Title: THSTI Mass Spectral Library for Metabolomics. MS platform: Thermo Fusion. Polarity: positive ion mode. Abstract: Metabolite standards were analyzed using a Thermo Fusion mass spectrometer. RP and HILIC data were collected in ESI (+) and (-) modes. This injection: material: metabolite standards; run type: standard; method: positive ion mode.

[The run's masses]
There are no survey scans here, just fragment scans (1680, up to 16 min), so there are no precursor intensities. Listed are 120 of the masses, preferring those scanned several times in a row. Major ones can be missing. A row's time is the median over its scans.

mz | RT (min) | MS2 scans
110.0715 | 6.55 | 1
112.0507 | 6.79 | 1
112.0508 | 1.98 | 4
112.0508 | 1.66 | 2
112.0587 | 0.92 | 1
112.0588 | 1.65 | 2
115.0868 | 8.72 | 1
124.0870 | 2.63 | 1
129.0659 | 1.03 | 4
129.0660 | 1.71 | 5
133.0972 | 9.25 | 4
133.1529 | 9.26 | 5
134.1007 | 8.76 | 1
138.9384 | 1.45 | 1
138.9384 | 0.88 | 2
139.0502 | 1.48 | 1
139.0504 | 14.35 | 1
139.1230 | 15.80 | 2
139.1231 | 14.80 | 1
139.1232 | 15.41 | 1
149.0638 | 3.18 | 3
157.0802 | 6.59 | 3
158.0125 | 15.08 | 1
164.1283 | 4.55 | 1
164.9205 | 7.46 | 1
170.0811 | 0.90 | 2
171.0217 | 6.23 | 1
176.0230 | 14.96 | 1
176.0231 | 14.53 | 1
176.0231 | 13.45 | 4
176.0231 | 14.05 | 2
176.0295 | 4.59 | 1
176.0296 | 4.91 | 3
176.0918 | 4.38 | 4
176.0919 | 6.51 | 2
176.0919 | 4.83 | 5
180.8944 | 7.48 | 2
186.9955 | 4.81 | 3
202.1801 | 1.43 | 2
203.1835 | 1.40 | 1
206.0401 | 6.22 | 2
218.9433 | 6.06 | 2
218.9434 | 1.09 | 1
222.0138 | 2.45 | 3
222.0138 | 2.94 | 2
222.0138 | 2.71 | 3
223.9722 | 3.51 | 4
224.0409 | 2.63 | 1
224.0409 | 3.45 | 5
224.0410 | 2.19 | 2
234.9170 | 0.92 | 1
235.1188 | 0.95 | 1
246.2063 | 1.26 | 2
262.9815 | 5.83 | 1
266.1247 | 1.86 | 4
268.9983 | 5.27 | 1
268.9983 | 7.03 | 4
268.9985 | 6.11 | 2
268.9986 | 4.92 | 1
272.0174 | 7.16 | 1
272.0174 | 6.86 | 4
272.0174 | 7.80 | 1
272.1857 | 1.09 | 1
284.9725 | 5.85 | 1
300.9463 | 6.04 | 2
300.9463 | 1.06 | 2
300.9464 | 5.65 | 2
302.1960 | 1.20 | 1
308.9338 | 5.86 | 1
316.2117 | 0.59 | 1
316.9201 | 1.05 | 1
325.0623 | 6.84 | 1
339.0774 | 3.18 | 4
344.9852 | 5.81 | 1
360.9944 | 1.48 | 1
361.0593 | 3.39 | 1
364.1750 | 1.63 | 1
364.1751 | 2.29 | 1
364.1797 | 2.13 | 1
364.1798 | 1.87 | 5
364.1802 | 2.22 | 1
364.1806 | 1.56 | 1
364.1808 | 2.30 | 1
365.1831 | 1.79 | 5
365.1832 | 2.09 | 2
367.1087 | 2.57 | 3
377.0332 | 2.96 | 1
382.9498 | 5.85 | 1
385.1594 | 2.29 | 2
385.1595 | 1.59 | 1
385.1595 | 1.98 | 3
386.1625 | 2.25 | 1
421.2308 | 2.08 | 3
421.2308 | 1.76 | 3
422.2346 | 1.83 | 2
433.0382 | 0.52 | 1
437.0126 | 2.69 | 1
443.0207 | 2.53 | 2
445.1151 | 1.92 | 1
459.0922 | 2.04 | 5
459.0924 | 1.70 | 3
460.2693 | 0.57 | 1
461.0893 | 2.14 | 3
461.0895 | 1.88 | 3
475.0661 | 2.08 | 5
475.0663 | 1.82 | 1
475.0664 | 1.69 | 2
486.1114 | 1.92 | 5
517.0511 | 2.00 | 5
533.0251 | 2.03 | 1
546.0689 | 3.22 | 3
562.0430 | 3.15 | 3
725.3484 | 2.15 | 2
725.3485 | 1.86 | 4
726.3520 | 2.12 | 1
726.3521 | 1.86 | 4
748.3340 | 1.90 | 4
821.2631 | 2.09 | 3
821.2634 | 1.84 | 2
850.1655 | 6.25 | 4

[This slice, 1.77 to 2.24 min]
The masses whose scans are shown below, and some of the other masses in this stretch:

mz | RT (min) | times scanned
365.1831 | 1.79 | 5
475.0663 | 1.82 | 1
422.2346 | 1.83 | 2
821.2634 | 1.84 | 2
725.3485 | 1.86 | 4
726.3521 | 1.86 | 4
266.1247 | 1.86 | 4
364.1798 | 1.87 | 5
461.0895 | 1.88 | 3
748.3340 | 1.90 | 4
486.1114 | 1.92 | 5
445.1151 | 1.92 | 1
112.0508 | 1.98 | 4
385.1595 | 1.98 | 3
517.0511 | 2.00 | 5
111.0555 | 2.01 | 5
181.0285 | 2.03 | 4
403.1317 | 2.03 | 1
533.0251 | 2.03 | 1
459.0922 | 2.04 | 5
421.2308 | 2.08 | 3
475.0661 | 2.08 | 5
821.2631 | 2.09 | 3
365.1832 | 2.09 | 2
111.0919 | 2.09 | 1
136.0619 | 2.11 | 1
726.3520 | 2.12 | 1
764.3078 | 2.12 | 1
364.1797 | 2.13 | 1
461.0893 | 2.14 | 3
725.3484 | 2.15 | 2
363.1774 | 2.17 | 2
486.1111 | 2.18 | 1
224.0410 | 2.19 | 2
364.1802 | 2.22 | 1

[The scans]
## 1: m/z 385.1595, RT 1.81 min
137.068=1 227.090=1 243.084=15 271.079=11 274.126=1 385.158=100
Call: [M+Na]+, C16H22N6O4, NC(=O)C1CCCN1C(=O)C(Cc1cnc[nH]1)NC(=O)C1CCC(=O)N1, Thyrotropin releasing hormone [level 2]. (Carboxylic acids and derivatives).
Peak assignments:
- 385.158 = C16H22N6NaO4+ precursor
- 274.126 = C11H17N5NaO2+
- 271.079 = C11H12N4NaO3+
- 243.084 = C10H12N4NaO2+
- 227.090 = C10H12N4NaO+
- 137.068 = C5H10N2NaO+

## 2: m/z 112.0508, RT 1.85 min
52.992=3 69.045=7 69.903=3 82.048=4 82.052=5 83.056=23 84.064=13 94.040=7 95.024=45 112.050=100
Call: Tentatively Cytosine, N=c1ccnc(O)[nH]1 or a related isomer (C4H5N3O, [M+H]+). Likely class: Diazines.
Possible structures for C4H5N3O [M+H]+ (probability):
- 50% Cytosine, N=c1ccnc(O)[nH]1
- 50% not listed
Peak assignments:
- 112.050 = C4H6N3O+ precursor
- 95.024 = C4H3N2O+
- 94.040 = C4H4N3+
- 69.045 = C3H5N2+

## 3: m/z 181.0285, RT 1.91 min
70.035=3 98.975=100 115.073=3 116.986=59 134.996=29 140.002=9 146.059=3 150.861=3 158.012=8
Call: Probably not a sample metabolite as such: calcium adduct ion, CaC6H9N2O2+.

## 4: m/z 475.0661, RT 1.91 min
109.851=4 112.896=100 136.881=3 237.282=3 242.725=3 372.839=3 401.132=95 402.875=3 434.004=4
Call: Likely inorganic or metal-containing ion.

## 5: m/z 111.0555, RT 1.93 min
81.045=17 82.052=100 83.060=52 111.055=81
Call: C5H7N2O+; most likely C5H6N2O as [M+H]+. No structure assigned. Likely class: Azoles.
Possible structures for C5H6N2O [M+H]+ (probability):
- 54% Imidazole-4-acetaldehyde, O=CCc1c[nH]cn1
- 46% not listed
Peak assignments:
- 111.055 = C5H7N2O+ precursor
- 83.060 = C4H7N2+
- 81.045 = C4H5N2+

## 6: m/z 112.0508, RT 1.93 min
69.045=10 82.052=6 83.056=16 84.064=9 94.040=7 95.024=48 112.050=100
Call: Tentatively Cytosine, N=c1ccnc(O)[nH]1 or a related isomer (C4H5N3O, [M+H]+). Likely class: Diazines.
Possible structures for C4H5N3O [M+H]+ (probability):
- 50% Cytosine, N=c1ccnc(O)[nH]1
- 50% not listed
Peak assignments:
- 112.050 = C4H6N3O+ precursor
- 95.024 = C4H3N2O+
- 94.040 = C4H4N3+
- 69.045 = C3H5N2+

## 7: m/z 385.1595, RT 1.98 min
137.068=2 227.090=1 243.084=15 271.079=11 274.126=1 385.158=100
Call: Putatively Thyrotropin releasing hormone (C16H22N6O4, [M+Na]+): NC(=O)C1CCCN1C(=O)C(Cc1cnc[nH]1)NC(=O)C1CCC(=O)N1 A positional isomer or stereoisomer could give the same spectrum. (Carboxylic acids and derivatives).
Peak assignments:
- 385.158 = C16H22N6NaO4+ precursor
- 274.126 = C11H17N5NaO2+
- 271.079 = C11H12N4NaO3+
- 243.084 = C10H12N4NaO2+
- 227.090 = C10H12N4NaO+
- 137.068 = C5H10N2NaO+

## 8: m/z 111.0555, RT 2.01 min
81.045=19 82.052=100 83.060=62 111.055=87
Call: C5H7N2O+; most likely C5H6N2O as [M+H]+. No structure assigned. Likely class: Azoles.
Possible structures for C5H6N2O [M+H]+ (probability):
- 54% Imidazole-4-acetaldehyde, O=CCc1c[nH]cn1
- 46% not listed
Peak assignments:
- 111.055 = C5H7N2O+ precursor
- 83.060 = C4H7N2+
- 81.045 = C4H5N2+

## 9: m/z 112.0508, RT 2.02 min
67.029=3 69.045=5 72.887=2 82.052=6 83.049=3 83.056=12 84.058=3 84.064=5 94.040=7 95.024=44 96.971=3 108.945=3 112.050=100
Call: Tentatively Cytosine, N=c1ccnc(O)[nH]1 or a related isomer (C4H5N3O, [M+H]+). Likely class: Diazines.
Possible structures for C4H5N3O [M+H]+ (probability):
- 49% Cytosine, N=c1ccnc(O)[nH]1
- 51% not listed
Peak assignments:
- 112.050 = C4H6N3O+ precursor
- 95.024 = C4H3N2O+
- 94.040 = C4H4N3+
- 69.045 = C3H5N2+
- 67.029 = C3H3N2+

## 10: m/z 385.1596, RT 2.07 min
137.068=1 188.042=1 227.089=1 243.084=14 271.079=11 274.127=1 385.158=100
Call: [M+Na]+ of Thyrotropin releasing hormone (C16H22N6O4); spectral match. C(c1cnc[nH]1)C(NC(=O)C1CCC(=O)N1)C(=O)N1CCCC1C(N)=O. Compound class: Carboxylic acids and derivatives.
Peak assignments:
- 385.158 = C16H22N6NaO4+ precursor
- 274.127 = C11H17N5NaO2+
- 271.079 = C11H12N4NaO3+
- 243.084 = C10H12N4NaO2+
- 137.068 = C5H10N2NaO+

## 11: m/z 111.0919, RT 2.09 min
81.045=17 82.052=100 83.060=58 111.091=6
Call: Ion formula C6H11N2+; adduct and structure open.
Peak assignments:
- 111.091 = C6H11N2+ precursor
- 83.060 = C4H7N2+
- 81.045 = C4H5N2+

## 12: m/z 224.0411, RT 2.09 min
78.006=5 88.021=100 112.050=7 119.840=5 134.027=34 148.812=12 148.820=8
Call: C7H14NO3S2+; most likely C7H13NO3S2 as [M+H]+. No structure assigned. Likely class: Carboxylic acids and derivatives.
Peak assignments:
- 134.027 = C4H8NO2S+
- 88.021 = C3H6NS+

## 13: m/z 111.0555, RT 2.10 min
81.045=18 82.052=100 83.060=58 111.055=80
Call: C5H7N2O+; most likely C5H6N2O as [M+H]+. No structure assigned. Likely class: Azoles.
Possible structures for C5H6N2O [M+H]+ (probability):
- 54% Imidazole-4-acetaldehyde, O=CCc1c[nH]cn1
- 46% not listed
Peak assignments:
- 111.055 = C5H7N2O+ precursor
- 83.060 = C4H7N2+
- 81.045 = C4H5N2+

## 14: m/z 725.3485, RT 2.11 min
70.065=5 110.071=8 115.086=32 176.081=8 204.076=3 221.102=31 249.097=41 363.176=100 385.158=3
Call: Ion formula C32H45N12O8+; adduct and structure open. Likely class: Polypeptides.
Peak assignments:
- 176.081 = C9H10N3O+
- 115.086 = C5H11N2O+
- 110.071 = C5H8N3+
- 70.065 = C4H8N+

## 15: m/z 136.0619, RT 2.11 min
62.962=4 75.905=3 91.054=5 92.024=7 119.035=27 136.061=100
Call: Ion formula C5H6N5+; adduct and structure open. Likely class: Imidazopyrimidines.
Peak assignments:
- 136.061 = C5H6N5+ precursor
- 119.035 = C5H3N4+
- 92.024 = C4H2N3+

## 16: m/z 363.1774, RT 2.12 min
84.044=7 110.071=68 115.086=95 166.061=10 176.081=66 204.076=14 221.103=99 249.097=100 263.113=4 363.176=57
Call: Neutral formula C16H22N6O4 ([M+H]+); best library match Thyrotropin releasing hormone, SMILES NC(=O)C1CCCN1C(=O)C(Cc1cnc[nH]1)NC(=O)C1CCC(=O)N1. Belongs to Organic acids and derivatives > Carboxylic acids and derivatives.
Peak assignments:
- 363.176 = C16H23N6O4+ precursor
- 263.113 = C12H15N4O3+
- 249.097 = C11H13N4O3+ from *C(=O)C(Cc1cnc[nH]1)NC(=O)C1CCC(=O)N1
- 221.103 = C10H13N4O2+ from *C(Cc1cnc[nH]1)NC(=O)C1CCC(=O)N1
- 204.076 = C10H10N3O2+
- 176.081 = C9H10N3O+
- 166.061 = C7H8N3O2+
- 115.086 = C5H11N2O+ from *N1CCCC1C(N)=O
- 110.071 = C5H8N3+ histidine immonium
- 84.044 = C4H6NO+ from *C1CCC(=O)N1

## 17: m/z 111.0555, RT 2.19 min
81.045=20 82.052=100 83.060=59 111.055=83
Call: C5H7N2O+; most likely C5H6N2O as [M+H]+. No structure assigned. Likely class: Azoles.
Possible structures for C5H6N2O [M+H]+ (probability):
- 54% Imidazole-4-acetaldehyde, O=CCc1c[nH]cn1
- 46% not listed
Peak assignments:
- 111.055 = C5H7N2O+ precursor
- 83.060 = C4H7N2+
- 81.045 = C4H5N2+

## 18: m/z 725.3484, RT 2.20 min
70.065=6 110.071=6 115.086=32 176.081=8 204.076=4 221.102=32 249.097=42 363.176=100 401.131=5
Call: Ion formula C32H45N12O8+; adduct and structure open. Likely class: Polypeptides.
Peak assignments:
- 176.081 = C9H10N3O+
- 115.086 = C5H11N2O+
- 110.071 = C5H8N3+
- 70.065 = C4H8N+

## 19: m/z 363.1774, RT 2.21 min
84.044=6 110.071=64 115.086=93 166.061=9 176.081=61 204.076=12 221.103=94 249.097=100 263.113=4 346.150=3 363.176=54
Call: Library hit: Thyrotropin releasing hormone; C16H22N6O4; [M+H]+; O=C(NC(Cc1cnc[nH]1)C(=O)N1CCCC1C(N)=O)C1CCC(=O)N1. Belongs to Organic acids and derivatives / Carboxylic acids and derivatives.
Peak assignments:
- 363.176 = C16H23N6O4+ precursor
- 346.150 = C16H20N5O4+
- 263.113 = C12H15N4O3+
- 249.097 = C11H13N4O3+ from *C(=O)C(Cc1cnc[nH]1)NC(=O)C1CCC(=O)N1
- 221.103 = C10H13N4O2+ from *C(Cc1cnc[nH]1)NC(=O)C1CCC(=O)N1
- 204.076 = C10H10N3O2+
- 176.081 = C9H10N3O+
- 166.061 = C7H8N3O2+
- 115.086 = C5H11N2O+ from *N1CCCC1C(N)=O
- 110.071 = C5H8N3+ histidine immonium
- 84.044 = C4H6NO+ from *C1CCC(=O)N1

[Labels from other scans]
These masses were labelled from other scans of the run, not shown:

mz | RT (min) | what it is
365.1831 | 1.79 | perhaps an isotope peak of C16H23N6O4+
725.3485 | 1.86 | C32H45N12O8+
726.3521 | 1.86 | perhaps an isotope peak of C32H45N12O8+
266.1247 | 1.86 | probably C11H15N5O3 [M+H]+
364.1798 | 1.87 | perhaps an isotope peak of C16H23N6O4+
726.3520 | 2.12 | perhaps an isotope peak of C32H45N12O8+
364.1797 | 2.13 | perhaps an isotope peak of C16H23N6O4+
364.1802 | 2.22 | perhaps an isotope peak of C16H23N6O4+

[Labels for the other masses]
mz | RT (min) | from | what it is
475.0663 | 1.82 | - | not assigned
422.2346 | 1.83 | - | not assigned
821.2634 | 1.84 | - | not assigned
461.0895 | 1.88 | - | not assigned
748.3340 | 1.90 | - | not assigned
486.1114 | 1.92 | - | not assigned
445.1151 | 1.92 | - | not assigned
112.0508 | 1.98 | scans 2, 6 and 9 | tentatively Cytosine or an isomer, C4H5N3O [M+H]+
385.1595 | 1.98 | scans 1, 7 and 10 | putatively Thyrotropin releasing hormone, C16H22N6O4 [M+Na]+
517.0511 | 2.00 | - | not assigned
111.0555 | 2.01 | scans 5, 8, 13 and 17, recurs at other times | probably C5H6N2O [M+H]+ (perhaps background, or a peak's tail)
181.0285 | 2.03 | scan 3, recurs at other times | probably a calcium adduct ion (perhaps background, or a peak's tail)
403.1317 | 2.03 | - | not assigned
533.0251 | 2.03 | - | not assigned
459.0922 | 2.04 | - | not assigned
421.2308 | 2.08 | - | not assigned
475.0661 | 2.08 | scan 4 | probably an inorganic or metal-containing ion
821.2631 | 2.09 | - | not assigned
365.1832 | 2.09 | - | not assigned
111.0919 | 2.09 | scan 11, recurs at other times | C6H11N2+ (perhaps background, or a peak's tail)
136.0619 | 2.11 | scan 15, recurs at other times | C5H6N5+ (perhaps background, or a peak's tail)
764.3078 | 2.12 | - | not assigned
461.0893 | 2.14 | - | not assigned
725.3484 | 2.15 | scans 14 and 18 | C32H45N12O8+
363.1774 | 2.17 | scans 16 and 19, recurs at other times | putatively Thyrotropin releasing hormone, C16H22N6O4 [M+H]+ (perhaps background, or a peak's tail)
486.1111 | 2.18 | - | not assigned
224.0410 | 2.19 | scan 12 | probably C7H13NO3S2 [M+H]+